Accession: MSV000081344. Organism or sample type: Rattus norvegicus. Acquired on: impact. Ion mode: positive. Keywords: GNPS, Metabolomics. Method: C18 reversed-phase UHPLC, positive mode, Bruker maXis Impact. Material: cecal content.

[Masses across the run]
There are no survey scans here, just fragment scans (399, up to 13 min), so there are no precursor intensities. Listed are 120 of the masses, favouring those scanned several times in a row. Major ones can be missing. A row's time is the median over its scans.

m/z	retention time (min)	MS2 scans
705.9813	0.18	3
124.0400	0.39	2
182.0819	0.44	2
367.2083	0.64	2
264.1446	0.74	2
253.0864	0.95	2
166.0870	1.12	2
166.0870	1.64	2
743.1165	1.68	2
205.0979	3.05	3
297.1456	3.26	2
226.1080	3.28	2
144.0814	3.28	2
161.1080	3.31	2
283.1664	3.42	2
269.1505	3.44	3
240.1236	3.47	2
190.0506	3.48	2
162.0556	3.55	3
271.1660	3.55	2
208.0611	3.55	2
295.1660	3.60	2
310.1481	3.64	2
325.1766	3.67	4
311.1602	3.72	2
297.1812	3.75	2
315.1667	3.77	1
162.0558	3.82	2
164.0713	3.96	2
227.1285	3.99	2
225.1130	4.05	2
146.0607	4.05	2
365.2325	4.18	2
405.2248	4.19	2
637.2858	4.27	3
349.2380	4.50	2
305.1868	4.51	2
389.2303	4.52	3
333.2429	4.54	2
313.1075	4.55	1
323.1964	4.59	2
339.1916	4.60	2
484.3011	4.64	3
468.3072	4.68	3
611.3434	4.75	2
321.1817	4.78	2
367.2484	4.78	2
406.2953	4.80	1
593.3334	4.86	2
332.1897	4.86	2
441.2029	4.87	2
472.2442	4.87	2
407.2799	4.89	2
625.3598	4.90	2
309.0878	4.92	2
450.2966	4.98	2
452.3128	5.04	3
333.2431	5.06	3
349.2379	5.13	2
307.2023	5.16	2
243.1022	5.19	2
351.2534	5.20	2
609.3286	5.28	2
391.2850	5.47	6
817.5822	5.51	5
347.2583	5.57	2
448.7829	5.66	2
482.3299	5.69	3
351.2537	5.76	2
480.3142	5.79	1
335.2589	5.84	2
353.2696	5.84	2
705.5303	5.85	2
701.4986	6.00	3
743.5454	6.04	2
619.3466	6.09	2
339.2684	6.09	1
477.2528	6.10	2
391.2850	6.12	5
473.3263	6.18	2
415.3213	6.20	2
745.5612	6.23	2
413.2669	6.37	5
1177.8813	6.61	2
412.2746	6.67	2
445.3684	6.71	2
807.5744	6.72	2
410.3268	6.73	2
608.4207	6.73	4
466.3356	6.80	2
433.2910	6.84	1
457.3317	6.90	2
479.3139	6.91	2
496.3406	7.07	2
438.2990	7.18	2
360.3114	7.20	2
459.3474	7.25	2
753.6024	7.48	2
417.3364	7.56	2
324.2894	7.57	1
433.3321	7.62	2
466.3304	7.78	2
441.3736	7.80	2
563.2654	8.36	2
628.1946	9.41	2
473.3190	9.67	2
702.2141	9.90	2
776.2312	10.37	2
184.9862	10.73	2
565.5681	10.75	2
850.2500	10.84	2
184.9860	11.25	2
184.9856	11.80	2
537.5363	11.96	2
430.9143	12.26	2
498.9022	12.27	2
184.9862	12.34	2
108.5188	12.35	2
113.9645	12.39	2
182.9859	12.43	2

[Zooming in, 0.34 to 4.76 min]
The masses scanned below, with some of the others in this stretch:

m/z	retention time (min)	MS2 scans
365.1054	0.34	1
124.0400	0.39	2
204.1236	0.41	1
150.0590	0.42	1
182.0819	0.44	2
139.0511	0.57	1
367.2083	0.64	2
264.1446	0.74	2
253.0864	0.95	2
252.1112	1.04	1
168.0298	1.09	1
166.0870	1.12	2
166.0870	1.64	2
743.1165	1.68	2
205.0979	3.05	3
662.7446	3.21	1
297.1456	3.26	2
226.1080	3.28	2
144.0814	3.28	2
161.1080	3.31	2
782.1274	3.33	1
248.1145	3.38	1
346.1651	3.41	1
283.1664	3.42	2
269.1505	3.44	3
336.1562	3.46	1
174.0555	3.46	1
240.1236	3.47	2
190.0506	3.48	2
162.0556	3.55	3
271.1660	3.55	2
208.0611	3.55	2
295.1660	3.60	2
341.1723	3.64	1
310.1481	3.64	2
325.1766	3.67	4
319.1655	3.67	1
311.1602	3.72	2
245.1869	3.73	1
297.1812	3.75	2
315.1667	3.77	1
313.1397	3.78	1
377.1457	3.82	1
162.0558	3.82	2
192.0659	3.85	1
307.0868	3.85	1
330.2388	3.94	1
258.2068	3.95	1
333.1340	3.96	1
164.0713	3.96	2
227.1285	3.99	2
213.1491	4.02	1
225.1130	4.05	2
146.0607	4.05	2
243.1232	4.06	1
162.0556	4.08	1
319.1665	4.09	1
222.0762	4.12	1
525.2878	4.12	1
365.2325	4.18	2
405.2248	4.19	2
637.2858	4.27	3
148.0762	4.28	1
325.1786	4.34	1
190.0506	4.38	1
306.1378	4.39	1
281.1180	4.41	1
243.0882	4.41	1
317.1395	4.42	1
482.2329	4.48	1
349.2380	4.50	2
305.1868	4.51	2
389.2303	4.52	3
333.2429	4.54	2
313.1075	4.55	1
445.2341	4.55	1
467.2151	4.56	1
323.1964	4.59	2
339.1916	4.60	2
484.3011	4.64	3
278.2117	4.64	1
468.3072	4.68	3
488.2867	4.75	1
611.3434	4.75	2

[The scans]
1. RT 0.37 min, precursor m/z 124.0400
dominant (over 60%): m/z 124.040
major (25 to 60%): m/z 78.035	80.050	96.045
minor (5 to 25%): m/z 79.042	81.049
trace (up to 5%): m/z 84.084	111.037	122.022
Likely nicotinic acid, O=C(O)c1cccnc1 (C6H5NO2, [M+H]+). Likely class: Pyridines and derivatives.
Assigned peaks: 78.035 = C5H4N+ loss of CH2O2 | 80.050 = C5H6N+ loss of CO2 | 96.045 = C5H6NO+ loss of CO | 124.040 = precursor
Candidates for C6H5NO2 [M+H]+, with the chance of each: nicotinic acid, O=C(O)c1cccnc1 (89%) | other (11%)

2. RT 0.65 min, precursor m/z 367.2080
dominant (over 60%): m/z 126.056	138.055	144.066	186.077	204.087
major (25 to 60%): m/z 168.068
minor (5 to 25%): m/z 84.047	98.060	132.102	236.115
Tentative formulas, best first: C15H31N2O8+, score 0.17.

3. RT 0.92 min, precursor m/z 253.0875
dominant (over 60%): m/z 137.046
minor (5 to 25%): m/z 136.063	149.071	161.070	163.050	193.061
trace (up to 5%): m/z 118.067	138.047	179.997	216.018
Unassigned.

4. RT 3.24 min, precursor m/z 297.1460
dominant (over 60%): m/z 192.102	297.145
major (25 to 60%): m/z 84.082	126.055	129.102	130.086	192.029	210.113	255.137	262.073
Ion C14H21N2O5+, likely [M+H]+ of C14H20N2O5; structure open.
Assigned peaks: 84.082 = C5H10N+ | 126.055 = C6H8NO2+ | 129.102 = C6H13N2O+ | 130.086 = C6H12NO2+ | 192.102 = C11H14NO2+ | 210.113 = C11H16NO3+ loss of C3H5NO2 | 255.137 = C12H19N2O4+ loss of C2H2O | 297.145 = precursor
Candidates for C14H20N2O5 [M+H]+, with the chance of each: CC(=O)NC(CCCCn1cc(O)c(=O)cc1C)C(=O)O (in silico) (5%) | CC(=O)NC(CCCCNCC(=O)c1ccco1)C(=O)O (in silico) (5%) | other (90%)

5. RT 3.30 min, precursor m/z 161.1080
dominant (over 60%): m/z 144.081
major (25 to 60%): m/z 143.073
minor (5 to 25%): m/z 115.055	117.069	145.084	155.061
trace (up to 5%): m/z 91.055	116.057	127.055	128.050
Likely Tryptamine, NCCc1c[nH]c2ccccc12 (C10H12N2, [M+H]+). Likely class: Indoles and derivatives.
Assigned peaks: 91.055 = C7H7+ loss of C3H6N2 | 115.055 = C9H7+ loss of CH6N2 | 117.069 = C9H9+ loss of CH4N2 | 144.081 = C10H10N+ loss of NH3
Candidates for C10H12N2 [M+H]+, with the chance of each: Tryptamine, NCCc1c[nH]c2ccccc12 (83%) | other (17%)

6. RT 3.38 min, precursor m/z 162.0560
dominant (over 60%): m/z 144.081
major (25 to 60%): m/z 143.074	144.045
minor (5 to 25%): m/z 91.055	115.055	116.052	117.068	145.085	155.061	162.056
Ion C9H8NO2+, likely [M+H]+ of C9H7NO2; structure open. Much of the strong signal is not assigned to this ion.

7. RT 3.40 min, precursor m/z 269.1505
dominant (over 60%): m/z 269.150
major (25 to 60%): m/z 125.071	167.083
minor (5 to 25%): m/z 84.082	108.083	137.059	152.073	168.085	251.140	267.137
Best ion formula, uncertain: C13H21N2O4+.
Assigned peaks: 84.082 = C5H10N+ | 125.071 = C6H9N2O+ | 152.073 = C8H10NO2+ | 167.083 = C8H11N2O2+ | 251.140 = C13H19N2O3+ loss of H2O | 269.150 = precursor
Candidates for C13H20N2O4 [M+H]+, with the chance of each: Cc1ncc(CO)c(CNC(C(=O)O)C(C)C)c1O (11%) | other (89%)

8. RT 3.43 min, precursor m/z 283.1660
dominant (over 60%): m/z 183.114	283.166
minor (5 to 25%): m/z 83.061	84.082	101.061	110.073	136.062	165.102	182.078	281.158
By mass alone: 84.082 C5H10N+, 83.061 C4H7N2+. Tentative formulas, best first: C14H23N2O4+, score 0.45.

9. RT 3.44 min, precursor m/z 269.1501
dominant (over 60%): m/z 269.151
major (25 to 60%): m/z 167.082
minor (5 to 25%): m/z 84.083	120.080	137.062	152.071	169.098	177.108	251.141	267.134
Best ion formula, uncertain: C13H21N2O4+.
Assigned peaks: 137.062 = C8H9O2+ | 152.071 = C8H10NO2+ | 167.082 = C8H11N2O2+ | 169.098 = C8H13N2O2+ | 251.141 = C13H19N2O3+ loss of H2O | 269.151 = precursor

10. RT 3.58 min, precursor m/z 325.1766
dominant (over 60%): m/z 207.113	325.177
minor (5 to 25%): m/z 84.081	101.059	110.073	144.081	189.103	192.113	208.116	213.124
Best ion formula, uncertain: C16H25N2O5+. This scan alone may not settle the call.
Assigned peaks: 84.081 = C5H10N+ | 101.059 = C5H9O2+ | 144.081 = C10H10N+ | 189.103 = C11H13N2O+ | 207.113 = C11H15N2O2+ | 213.124 = C10H17N2O3+ | 325.177 = precursor

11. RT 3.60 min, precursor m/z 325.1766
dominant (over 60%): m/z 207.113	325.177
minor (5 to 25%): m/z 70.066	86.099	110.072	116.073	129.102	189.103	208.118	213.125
Best ion formula, uncertain: C16H25N2O5+. This scan alone may not settle the call.
Assigned peaks: 70.066 = C4H8N+ | 116.073 = C5H10NO2+ | 129.102 = C6H13N2O+ | 189.103 = C11H13N2O+ | 207.113 = C11H15N2O2+ | 213.125 = C10H17N2O3+ | 325.177 = precursor

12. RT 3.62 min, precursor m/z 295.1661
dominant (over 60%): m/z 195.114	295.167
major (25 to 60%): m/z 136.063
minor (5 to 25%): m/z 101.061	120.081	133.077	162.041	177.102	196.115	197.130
Best ion formula, uncertain: C15H23N2O4+.
Assigned peaks: 101.061 = C5H9O2+ | 120.081 = C8H10N+ | 133.077 = C8H9N2+ | 177.102 = C10H13N2O+ | 195.114 = C10H15N2O2+ | 197.130 = C10H17N2O2+ loss of C5H6O2 | 295.167 = precursor

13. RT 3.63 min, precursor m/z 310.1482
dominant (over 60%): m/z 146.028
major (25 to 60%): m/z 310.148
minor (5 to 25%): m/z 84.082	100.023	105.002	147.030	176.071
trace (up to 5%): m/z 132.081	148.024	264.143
Best ion formula, uncertain: C16H24NO3S+.
Assigned peaks: 84.082 = C5H10N+ | 100.023 = C4H6NS+ | 105.002 = C3H5O2S+ | 132.081 = C9H10N+ | 146.028 = C5H8NO2S+ | 176.071 = C10H10NO2+ | 310.148 = precursor
Candidates for C16H23NO3S [M+H]+, with the chance of each: CCC(C)(C)c1ccc(OCC2NC(C(=O)O)CS2)cc1 (9%) | Cc1ccc(C(C)(C)C)c(OCC2NC(C(=O)O)CS2)c1 (8%) | other (83%)

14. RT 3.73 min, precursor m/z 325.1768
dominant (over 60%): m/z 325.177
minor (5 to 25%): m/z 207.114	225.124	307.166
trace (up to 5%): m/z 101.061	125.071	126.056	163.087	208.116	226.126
Best ion formula, uncertain: C16H25N2O5+. This scan alone may not settle the call.
Assigned peaks: 101.061 = C5H9O2+ | 125.071 = C6H9N2O+ | 126.056 = C6H8NO2+ | 163.087 = C9H11N2O+ | 207.114 = C11H15N2O2+ | 225.124 = C11H17N2O3+ | 307.166 = C16H23N2O4+ loss of H2O | 325.177 = precursor

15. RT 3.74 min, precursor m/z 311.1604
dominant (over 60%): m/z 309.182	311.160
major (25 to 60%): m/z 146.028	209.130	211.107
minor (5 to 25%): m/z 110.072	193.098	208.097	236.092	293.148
Unassigned.

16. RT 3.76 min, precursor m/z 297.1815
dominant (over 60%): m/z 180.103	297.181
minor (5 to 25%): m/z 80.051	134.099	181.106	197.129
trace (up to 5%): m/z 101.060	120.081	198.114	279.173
Best ion formula, uncertain: C15H25N2O4+. This scan alone may not settle the call.
Assigned peaks: 80.051 = C5H6N+ | 101.060 = C5H9O2+ | 120.081 = C8H10N+ | 134.099 = C9H12N+ | 180.103 = C10H14NO2+ | 197.129 = C10H17N2O2+ | 198.114 = C10H16NO3+ loss of C5H9NO | 279.173 = C15H23N2O3+ loss of H2O | 297.181 = precursor

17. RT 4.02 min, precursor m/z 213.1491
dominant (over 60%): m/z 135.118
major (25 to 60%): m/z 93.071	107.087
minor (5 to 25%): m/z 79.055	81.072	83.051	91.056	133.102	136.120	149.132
Best ion formula, uncertain: C12H21O3+. This scan alone may not settle the call.
Assigned peaks: 79.055 = C6H7+ | 91.056 = C7H7+ | 93.071 = C7H9+ | 107.087 = C8H11+ | 133.102 = C10H13+ | 135.118 = C10H15+ loss of C2H6O3 | 149.132 = C11H17+ loss of CH2O2 + H2O
Candidates for C12H20O3 [M+H]+, with the chance of each: Dihydrojasmonic Acid, CCCCCC1C(=O)CCC1CC(=O)O (15%) | other (85%)

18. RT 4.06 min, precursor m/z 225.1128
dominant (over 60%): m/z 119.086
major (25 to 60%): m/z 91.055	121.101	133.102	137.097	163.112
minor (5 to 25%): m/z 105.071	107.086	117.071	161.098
Ion formula C12H17O4+; adduct and structure open.
Assigned peaks: 91.055 = C7H7+ | 105.071 = C8H9+ | 107.086 = C8H11+ | 117.071 = C9H9+ | 119.086 = C9H11+ | 121.101 = C9H13+ | 133.102 = C10H13+ loss of C2H4O4 | 137.097 = C9H13O+ loss of C3H4O3 | 161.098 = C11H13O+ loss of CH2O2 + H2O | 163.112 = C11H15O+ loss of CH2O3

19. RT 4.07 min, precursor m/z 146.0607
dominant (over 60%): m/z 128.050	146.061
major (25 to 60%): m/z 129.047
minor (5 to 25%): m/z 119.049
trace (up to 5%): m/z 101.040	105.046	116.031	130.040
Ion formula C9H8NO+; adduct and structure open. Likely class: Isoquinolines and derivatives.
Assigned peaks: 101.040 = C8H5+ loss of CH3NO | 119.049 = C8H7O+ loss of HCN | 128.050 = C9H6N+ loss of H2O | 146.061 = precursor

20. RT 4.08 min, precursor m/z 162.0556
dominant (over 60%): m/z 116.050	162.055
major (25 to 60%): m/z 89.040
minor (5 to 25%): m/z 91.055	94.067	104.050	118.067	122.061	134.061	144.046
Ion formula C9H8NO2+; adduct and structure open. Likely class: Quinolines and derivatives.
Assigned peaks: 89.040 = C7H5+ loss of C2H3NO2 | 91.055 = C7H7+ loss of C2HNO2 | 104.050 = C7H6N+ loss of C2H2O2 | 116.050 = C8H6N+ loss of CH2O2 | 118.067 = C8H8N+ loss of CO2 | 134.061 = C8H8NO+ loss of CO | 144.046 = C9H6NO+ loss of H2O | 162.055 = precursor

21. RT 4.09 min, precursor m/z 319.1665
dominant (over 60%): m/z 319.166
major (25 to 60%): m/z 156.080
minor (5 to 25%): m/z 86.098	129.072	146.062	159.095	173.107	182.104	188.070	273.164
Ion C17H23N2O4+, likely [M+H]+ of C17H22N2O4; structure open.
Assigned peaks: 86.098 = C5H12N+ | 129.072 = C10H9+ | 146.062 = C9H8NO+ | 156.080 = C11H10N+ | 173.107 = C11H13N2+ | 188.070 = C11H10NO2+ | 273.164 = C16H21N2O2+ loss of CH2O2 | 319.166 = precursor
Candidates for C17H22N2O4 [M+H]+, with the chance of each: 2-(6-hydroxyhexanoylamino)-3-(1H-indol-3-yl)propanoic acid, O=C(CCCCCO)NC(Cc1c[nH]c2ccccc12)C(=O)O (16%) | 3-(1H-indol-3-yl)-2-(5-methoxypentanoylamino)propanoic acid, COCCCCC(=O)NC(Cc1c[nH]c2ccccc12)C(=O)O (8%) | Cn1cc(CC(NC(=O)OC(C)(C)C)C(=O)O)c2ccccc21 (5%) | 3-(1H-indol-3-yl)-2-(4-methoxypentanoylamino)propanoic acid, COC(C)CCC(=O)NC(Cc1c[nH]c2ccccc12)C(=O)O (5%) | other (66%)

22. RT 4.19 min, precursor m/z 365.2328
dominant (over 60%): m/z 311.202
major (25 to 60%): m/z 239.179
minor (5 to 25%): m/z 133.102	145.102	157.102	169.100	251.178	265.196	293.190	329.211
Ion C21H33O5+, likely [M+H]+ of C21H32O5; structure open.
Assigned peaks: 133.102 = C10H13+ | 145.102 = C11H13+ | 157.102 = C12H13+ | 169.100 = C13H13+ | 239.179 = C18H23+ | 265.196 = C20H25+ | 293.190 = C21H25O+ | 311.202 = C21H27O2+ loss of 3 H2O | 329.211 = C21H29O3+ loss of 2 H2O
Candidates for C21H32O5 [M+H]+, with the chance of each: 3a,11b,21-Trihydroxy-20-oxo-5b-pregnan-18-al, CC12CCC(O)CC1CCC1C2C(O)CC2(C=O)C(C(=O)CO)CCC12 (27%) | Tetrahydrocortisone, CC12CCC(O)CC1CCC1C2C(=O)CC2(C)C1CCC2(O)C(=O)CO (16%) | Tetrahydroaldosterone, CC12CCC(O)CC1CCC1C2C2CC3(C(O)O2)C(C(=O)CO)CCC13 (5%) | other (52%)

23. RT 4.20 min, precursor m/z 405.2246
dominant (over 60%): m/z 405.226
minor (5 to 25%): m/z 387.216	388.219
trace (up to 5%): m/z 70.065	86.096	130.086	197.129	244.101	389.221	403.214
Best ion formula, uncertain: C21H34NaO6+. This scan alone may not settle the call.
Assigned peaks: 387.216 = C21H32NaO5+ loss of H2O | 405.226 = precursor

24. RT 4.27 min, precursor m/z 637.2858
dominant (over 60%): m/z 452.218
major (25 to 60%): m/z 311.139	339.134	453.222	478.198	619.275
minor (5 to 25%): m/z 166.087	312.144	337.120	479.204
Ion C33H41N4O9+, likely [M+H]+ of C33H40N4O9; structure open.
Assigned peaks: 166.087 = C9H12NO2+ | 337.120 = C19H17N2O4+ | 452.218 = C25H30N3O5+ | 478.198 = C26H28N3O6+ | 619.275 = C33H39N4O8+ loss of H2O
Candidates for C33H40N4O9 [M+H]+, with the chance of each: CC1=C(CCC(=O)O)C(=Cc2[nH]c(CC3NC(=O)C(C(O)CO)=C3C)c(C)c2CCC(=O)O)N=C1C=C1NC(=O)C(C)=C1CCO (in silico) (6%) | Cc1c(C=O)[nH]c(Cc2[nH]c3c(c2C)C(=O)C(C(=O)O)C3c2[nH]c(CC3NC(=O)C(CO)C3C)c(C)c2CCC(=O)O)c1CCO (in silico) (4%) | other (90%)

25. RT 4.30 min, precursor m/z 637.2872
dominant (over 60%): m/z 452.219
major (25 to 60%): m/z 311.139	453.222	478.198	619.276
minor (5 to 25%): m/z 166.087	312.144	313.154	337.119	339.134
Ion C33H41N4O9+, likely [M+H]+ of C33H40N4O9; structure open.
Assigned peaks: 166.087 = C9H12NO2+ | 452.219 = C25H30N3O5+ | 478.198 = C26H28N3O6+ | 619.276 = C33H39N4O8+ loss of H2O
Candidates for C33H40N4O9 [M+H]+, with the chance of each: CC1=C(CCC(=O)O)C(=Cc2[nH]c(CC3NC(=O)C(C(O)CO)=C3C)c(C)c2CCC(=O)O)N=C1C=C1NC(=O)C(C)=C1CCO (in silico) (6%) | Cc1c(C=O)[nH]c(Cc2[nH]c3c(c2C)C(=O)C(C(=O)O)C3c2[nH]c(CC3NC(=O)C(CO)C3C)c(C)c2CCC(=O)O)c1CCO (in silico) (4%) | other (90%)

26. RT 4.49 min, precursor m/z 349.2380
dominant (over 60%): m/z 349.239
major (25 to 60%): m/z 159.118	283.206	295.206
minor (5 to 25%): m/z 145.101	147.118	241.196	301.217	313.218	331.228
Tentatively Alfadolone, CC12CC(=O)C3C(CCC4CC(O)CCC43C)C1CCC2C(=O)CO (C21H32O4, [M+H]+).
Assigned peaks: 145.101 = C11H13+ | 147.118 = C11H15+ | 159.118 = C12H15+ | 241.196 = C18H25+ | 283.206 = C20H27O+ | 295.206 = C21H27O+ loss of 3 H2O | 301.217 = C20H29O2+ loss of CH4O2 | 313.218 = C21H29O2+ loss of 2 H2O | 331.228 = C21H31O3+ loss of H2O | 349.239 = precursor
Candidates for C21H32O4 [M+H]+, with the chance of each: Alfadolone, CC12CC(=O)C3C(CCC4CC(O)CCC43C)C1CCC2C(=O)CO (60%) | CC(=O)C1(O)CCC2C3CCC4CC(O)CCC4(C)C3C(=O)CC21C (7%) | CC12CCCCC1CCC1C2C2CC3(C(O)O2)C(C(=O)CO)CCC13 (5%) | CC12CCC(O)CC1CCC1C2C(=O)CC2(C)C1CCC(=O)C2(C)O (4%) | other (24%)

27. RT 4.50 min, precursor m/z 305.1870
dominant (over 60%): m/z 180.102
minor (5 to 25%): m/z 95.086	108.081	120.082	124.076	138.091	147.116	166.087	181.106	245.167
Best ion formula, uncertain: C17H25N2O3+. This scan alone may not settle the call.
Assigned peaks: 95.086 = C7H11+ | 108.081 = C7H10N+ | 120.082 = C8H10N+ | 124.076 = C7H10NO+ | 138.091 = C8H12NO+ | 147.116 = C11H15+ | 166.087 = C9H12NO2+ | 180.102 = C10H14NO2+ | 245.167 = C15H21N2O+ loss of C2H4O2

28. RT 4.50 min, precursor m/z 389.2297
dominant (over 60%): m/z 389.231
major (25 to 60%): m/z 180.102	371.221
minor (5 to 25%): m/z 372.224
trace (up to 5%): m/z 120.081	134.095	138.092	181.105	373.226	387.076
Likely Arbaprostil, CCCCCC(C)(O)C=CC1C(O)CC(=O)C1CC=CCCCC(=O)O (C21H34O5, [M+Na]+). Likely class: Fatty Acyls.
Assigned peaks: 371.221 = C21H32NaO4+ loss of H2O | 389.231 = precursor
Candidates for C21H34O5 [M+Na]+, with the chance of each: Arbaprostil, CCCCCC(C)(O)C=CC1C(O)CC(=O)C1CC=CCCCC(=O)O (74%) | other (26%)

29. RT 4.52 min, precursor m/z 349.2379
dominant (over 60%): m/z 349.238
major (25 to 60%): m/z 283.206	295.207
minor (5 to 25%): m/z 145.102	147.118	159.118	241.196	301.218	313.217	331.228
Tentatively Alfadolone, CC12CC(=O)C3C(CCC4CC(O)CCC43C)C1CCC2C(=O)CO or a related isomer (C21H32O4, [M+H]+).
Assigned peaks: 145.102 = C11H13+ | 147.118 = C11H15+ | 159.118 = C12H15+ | 241.196 = C18H25+ | 283.206 = C20H27O+ | 295.207 = C21H27O+ loss of 3 H2O | 301.218 = C20H29O2+ loss of CH4O2 | 313.217 = C21H29O2+ loss of 2 H2O | 331.228 = C21H31O3+ loss of H2O | 349.238 = precursor
Candidates for C21H32O4 [M+H]+, with the chance of each: Alfadolone, CC12CC(=O)C3C(CCC4CC(O)CCC43C)C1CCC2C(=O)CO (42%) | CC(=O)C1(O)CCC2C3CCC4CC(O)CCC4(C)C3C(=O)CC21C (14%) | CC12CCCCC1CCC1C2C2CC3(C(O)O2)C(C(=O)CO)CCC13 (9%) | CC12CCC(O)CC1CCC1C2CCC2(C)C1CC1OC12C(=O)CO (4%) | CC12CC3OC34C(CCC3CCCCC34C)C1CCC2(O)C(=O)CO (4%) | other (27%)

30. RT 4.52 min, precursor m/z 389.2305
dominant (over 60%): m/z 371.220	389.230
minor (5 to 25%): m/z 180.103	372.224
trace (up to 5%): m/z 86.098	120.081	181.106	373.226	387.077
Likely Arbaprostil, CCCCCC(C)(O)C=CC1C(O)CC(=O)C1CC=CCCCC(=O)O (C21H34O5, [M+Na]+). Likely class: Fatty Acyls.
Assigned peaks: 371.220 = C21H32NaO4+ loss of H2O | 389.230 = precursor
Candidates for C21H34O5 [M+Na]+, with the chance of each: Arbaprostil, CCCCCC(C)(O)C=CC1C(O)CC(=O)C1CC=CCCCC(=O)O (75%) | other (25%)

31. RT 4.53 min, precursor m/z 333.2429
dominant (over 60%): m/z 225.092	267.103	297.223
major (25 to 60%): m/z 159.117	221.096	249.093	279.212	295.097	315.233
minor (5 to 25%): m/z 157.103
Ion C21H33O3+, likely [M+H]+ of C21H32O3; structure open. Much of the strong signal is not assigned to this ion.

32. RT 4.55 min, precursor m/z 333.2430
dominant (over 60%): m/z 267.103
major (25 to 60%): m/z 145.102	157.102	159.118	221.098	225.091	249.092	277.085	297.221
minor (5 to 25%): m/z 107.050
Ion C21H33O3+, likely [M+H]+ of C21H32O3; structure open.

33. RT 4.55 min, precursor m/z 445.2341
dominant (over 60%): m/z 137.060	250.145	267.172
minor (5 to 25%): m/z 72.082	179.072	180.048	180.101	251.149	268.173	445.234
Tentatively JBIR-94, COc1cc(CCC(=O)NCCCCNC(=O)CCc2ccc(O)c(OC)c2)ccc1O (C24H32N2O6, [M+H]+). Likely class: Phenols.
Assigned peaks: 72.082 = C4H10N+ | 137.060 = C8H9O2+ | 179.072 = C10H11O3+ | 250.145 = C14H20NO3+ | 267.172 = C14H23N2O3+ | 445.234 = precursor
Candidates for C24H32N2O6 [M+H]+, with the chance of each: JBIR-94, COc1cc(CCC(=O)NCCCCNC(=O)CCc2ccc(O)c(OC)c2)ccc1O (68%) | other (32%)

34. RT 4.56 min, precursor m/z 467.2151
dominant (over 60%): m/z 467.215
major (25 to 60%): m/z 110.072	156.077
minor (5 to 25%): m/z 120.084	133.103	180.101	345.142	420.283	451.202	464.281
Comes out with scan 33, and together they fit one molecule, C24H32N2O6, as [M+H]+ there and [M+Na]+ here. Tentatively JBIR-94, COc1cc(CCC(=O)NCCCCNC(=O)CCc2ccc(O)c(OC)c2)ccc1O (C24H32N2O6, [M+Na]+). This ion alone may not settle the call.
Assigned peaks: 133.103 = C10H13+ | 180.101 = C8H15NNaO2+ | 345.142 = C16H22N2NaO5+ | 467.215 = precursor

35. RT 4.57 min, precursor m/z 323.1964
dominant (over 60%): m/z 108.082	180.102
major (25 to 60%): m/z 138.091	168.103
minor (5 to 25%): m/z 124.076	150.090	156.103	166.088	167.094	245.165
Best ion formula, uncertain: C17H27N2O4+.
Assigned peaks: 108.082 = C7H10N+ | 124.076 = C7H10NO+ | 138.091 = C8H12NO+ | 156.103 = C8H14NO2+ | 166.088 = C9H12NO2+ | 168.103 = C9H14NO2+ | 180.102 = C10H14NO2+ | 245.165 = C15H21N2O+ loss of C2H6O3

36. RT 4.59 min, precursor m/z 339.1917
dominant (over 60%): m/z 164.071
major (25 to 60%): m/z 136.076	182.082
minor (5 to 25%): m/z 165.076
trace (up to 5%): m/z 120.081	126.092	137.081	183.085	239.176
Tentative formulas, best first: C17H27N2O5+, score 0.33.

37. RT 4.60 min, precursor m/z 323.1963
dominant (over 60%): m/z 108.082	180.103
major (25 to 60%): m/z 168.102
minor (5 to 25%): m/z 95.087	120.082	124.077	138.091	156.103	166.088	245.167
Best ion formula, uncertain: C17H27N2O4+.
Assigned peaks: 95.087 = C7H11+ | 108.082 = C7H10N+ | 120.082 = C8H10N+ | 124.077 = C7H10NO+ | 138.091 = C8H12NO+ | 156.103 = C8H14NO2+ | 166.088 = C9H12NO2+ | 168.102 = C9H14NO2+ | 180.103 = C10H14NO2+ | 245.167 = C15H21N2O+ loss of C2H6O3

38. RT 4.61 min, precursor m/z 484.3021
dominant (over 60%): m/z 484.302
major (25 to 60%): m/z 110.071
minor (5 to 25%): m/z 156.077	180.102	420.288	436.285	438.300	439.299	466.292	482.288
Mass differences fit H2O to 466.292, CH2O2 to 438.300, CH2O2 + H2O to 420.288. Tentative formulas, best first: C24H42N3O7+, score 0.54. Top candidate: [M+H]+ of C24H41N3O7. If C24H42N3O7+: assigned ions: 466.292 C24H40N3O6+, 438.300 C23H40N3O5+, 436.285 C23H38N3O5+, 420.288 C23H38N3O4+, 180.102 C10H14NO2+, 156.077 C6H10N3O2+, 110.071 C5H8N3+.

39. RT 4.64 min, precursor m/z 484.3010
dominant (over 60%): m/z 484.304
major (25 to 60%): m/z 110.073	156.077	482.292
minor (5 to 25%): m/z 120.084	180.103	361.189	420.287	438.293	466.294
Mass differences fit H2O to 466.294, CH2O2 + H2O to 420.287.

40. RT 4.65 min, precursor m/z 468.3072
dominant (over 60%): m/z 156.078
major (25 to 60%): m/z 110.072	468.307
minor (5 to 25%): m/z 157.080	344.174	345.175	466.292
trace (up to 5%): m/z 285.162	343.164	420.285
Best ion formula, uncertain: C24H42N3O6+.
Assigned peaks: 110.072 = C5H8N3+ | 156.078 = C6H10N3O2+ | 420.285 = C23H38N3O4+ loss of CH4O2 | 468.307 = precursor

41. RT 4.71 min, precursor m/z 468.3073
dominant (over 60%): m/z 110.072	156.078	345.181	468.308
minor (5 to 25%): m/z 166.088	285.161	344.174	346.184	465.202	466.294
Best ion formula, uncertain: C24H42N3O6+. This scan alone may not settle the call.
Assigned peaks: 110.072 = C5H8N3+ | 156.078 = C6H10N3O2+ | 166.088 = C9H12NO2+ | 468.308 = precursor
Candidates for C24H41N3O6 [M+H]+, with the chance of each: CCCCCCCCC1OOC(CCCCCCCC(=O)NC(Cc2cnc[nH]2)C(=O)O)O1 (in silico) (12%) | other (88%)

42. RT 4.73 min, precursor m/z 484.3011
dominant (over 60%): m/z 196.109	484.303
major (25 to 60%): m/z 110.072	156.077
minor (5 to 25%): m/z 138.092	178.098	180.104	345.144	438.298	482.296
Mass differences fit CH2O2 to 438.298. Tentative formulas, best first: C24H42N3O7+, score 0.41.

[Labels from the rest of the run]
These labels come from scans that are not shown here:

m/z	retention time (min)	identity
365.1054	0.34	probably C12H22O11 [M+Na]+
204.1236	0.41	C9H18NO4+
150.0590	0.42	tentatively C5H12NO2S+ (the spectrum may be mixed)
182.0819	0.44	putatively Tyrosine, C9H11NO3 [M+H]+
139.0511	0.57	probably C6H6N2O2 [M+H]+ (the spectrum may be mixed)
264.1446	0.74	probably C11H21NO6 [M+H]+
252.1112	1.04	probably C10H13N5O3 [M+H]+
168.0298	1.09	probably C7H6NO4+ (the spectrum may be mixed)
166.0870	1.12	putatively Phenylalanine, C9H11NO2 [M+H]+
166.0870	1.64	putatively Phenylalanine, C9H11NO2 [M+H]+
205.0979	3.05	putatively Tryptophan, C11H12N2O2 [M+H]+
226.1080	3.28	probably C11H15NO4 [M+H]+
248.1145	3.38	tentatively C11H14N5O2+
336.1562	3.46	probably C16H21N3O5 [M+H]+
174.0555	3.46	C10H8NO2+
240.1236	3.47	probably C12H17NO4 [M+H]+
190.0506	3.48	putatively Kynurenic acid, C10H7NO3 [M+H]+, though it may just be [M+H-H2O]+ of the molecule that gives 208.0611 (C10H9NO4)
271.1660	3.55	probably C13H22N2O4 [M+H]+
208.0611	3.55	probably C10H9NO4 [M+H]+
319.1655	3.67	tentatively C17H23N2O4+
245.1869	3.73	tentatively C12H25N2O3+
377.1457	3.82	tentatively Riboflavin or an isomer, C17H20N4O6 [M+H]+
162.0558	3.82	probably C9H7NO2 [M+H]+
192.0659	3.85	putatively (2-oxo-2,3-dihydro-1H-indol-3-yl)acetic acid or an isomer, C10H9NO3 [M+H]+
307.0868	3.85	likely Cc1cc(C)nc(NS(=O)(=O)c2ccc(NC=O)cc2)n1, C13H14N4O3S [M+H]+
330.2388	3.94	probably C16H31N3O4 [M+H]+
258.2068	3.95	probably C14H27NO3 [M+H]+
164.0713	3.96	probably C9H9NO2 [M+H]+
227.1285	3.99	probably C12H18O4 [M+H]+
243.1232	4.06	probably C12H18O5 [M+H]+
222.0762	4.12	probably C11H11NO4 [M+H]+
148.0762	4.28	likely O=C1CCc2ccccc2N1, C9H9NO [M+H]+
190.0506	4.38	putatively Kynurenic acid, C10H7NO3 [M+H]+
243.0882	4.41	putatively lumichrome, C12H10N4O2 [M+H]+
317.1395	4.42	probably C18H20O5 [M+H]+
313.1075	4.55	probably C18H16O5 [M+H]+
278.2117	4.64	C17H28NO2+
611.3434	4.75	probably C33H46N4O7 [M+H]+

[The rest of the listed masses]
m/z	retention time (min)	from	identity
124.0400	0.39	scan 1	likely nicotinic acid, C6H5NO2 [M+H]+
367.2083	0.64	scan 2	unassigned
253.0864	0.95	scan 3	unassigned
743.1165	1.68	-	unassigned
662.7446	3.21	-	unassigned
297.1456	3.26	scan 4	probably C14H20N2O5 [M+H]+
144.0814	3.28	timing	probably [M+H-NH3]+ of the molecule that gives 161.1080 (likely Tryptamine)
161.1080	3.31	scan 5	likely Tryptamine, C10H12N2 [M+H]+
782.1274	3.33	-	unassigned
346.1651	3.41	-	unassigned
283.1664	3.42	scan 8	unassigned
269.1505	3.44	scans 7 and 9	tentatively C13H21N2O4+
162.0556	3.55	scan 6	probably C9H7NO2 [M+H]+ (the spectrum may be mixed)
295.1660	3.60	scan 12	tentatively C15H23N2O4+
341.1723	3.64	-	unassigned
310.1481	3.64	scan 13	tentatively C16H24NO3S+
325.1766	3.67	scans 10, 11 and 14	tentatively C16H25N2O5+
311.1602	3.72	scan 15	unassigned
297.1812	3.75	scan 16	tentatively C15H25N2O4+
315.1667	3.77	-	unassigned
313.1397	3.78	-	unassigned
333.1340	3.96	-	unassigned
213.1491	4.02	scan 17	tentatively C12H21O3+
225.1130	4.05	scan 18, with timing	probably [M+H-H2O]+ of the molecule that gives 243.1232 (C12H18O5)
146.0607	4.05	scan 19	C9H8NO+
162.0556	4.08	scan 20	C9H8NO2+
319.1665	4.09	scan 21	probably C17H22N2O4 [M+H]+
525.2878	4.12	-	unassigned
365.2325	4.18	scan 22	probably C21H32O5 [M+H]+
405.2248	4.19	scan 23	tentatively C21H34NaO6+
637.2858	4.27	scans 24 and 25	probably C33H40N4O9 [M+H]+
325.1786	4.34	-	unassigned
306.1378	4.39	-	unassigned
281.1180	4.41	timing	probably [M+H-2H2O]+ of the molecule that gives 317.1395 (C18H20O5)
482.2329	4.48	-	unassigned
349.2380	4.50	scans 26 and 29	tentatively Alfadolone, C21H32O4 [M+H]+
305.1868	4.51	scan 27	tentatively C17H25N2O3+
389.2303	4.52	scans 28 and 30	likely Arbaprostil, C21H34O5 [M+Na]+
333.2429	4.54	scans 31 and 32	probably C21H32O3 [M+H]+ (the spectrum may be mixed)
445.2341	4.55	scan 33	tentatively JBIR-94, C24H32N2O6 [M+H]+
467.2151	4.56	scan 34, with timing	probably [M+Na]+ of the molecule that gives 445.2341 (tentatively JBIR-94)
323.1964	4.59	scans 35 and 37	tentatively C17H27N2O4+
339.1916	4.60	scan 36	unassigned
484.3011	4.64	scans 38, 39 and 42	unassigned
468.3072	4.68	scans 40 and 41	tentatively C24H42N3O6+
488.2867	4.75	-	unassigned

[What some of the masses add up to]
- At 3.31 min, 2 masses probably come from one molecule, likely Tryptamine (C10H12N2): 161.1080 [M+H]+ and 144.0814 [M+H-NH3]+.
- At 4.06 min, 2 masses probably come from one molecule, C12H18O5: 243.1232 [M+H]+ and 225.1130 [M+H-H2O]+.
- At 4.42 min, 2 masses probably come from one molecule, C18H20O5: 317.1395 [M+H]+ and 281.1180 [M+H-2H2O]+.
- At 4.55 min, 2 masses probably come from one molecule, tentatively JBIR-94 (C24H32N2O6): 445.2341 [M+H]+ and 467.2151 [M+Na]+.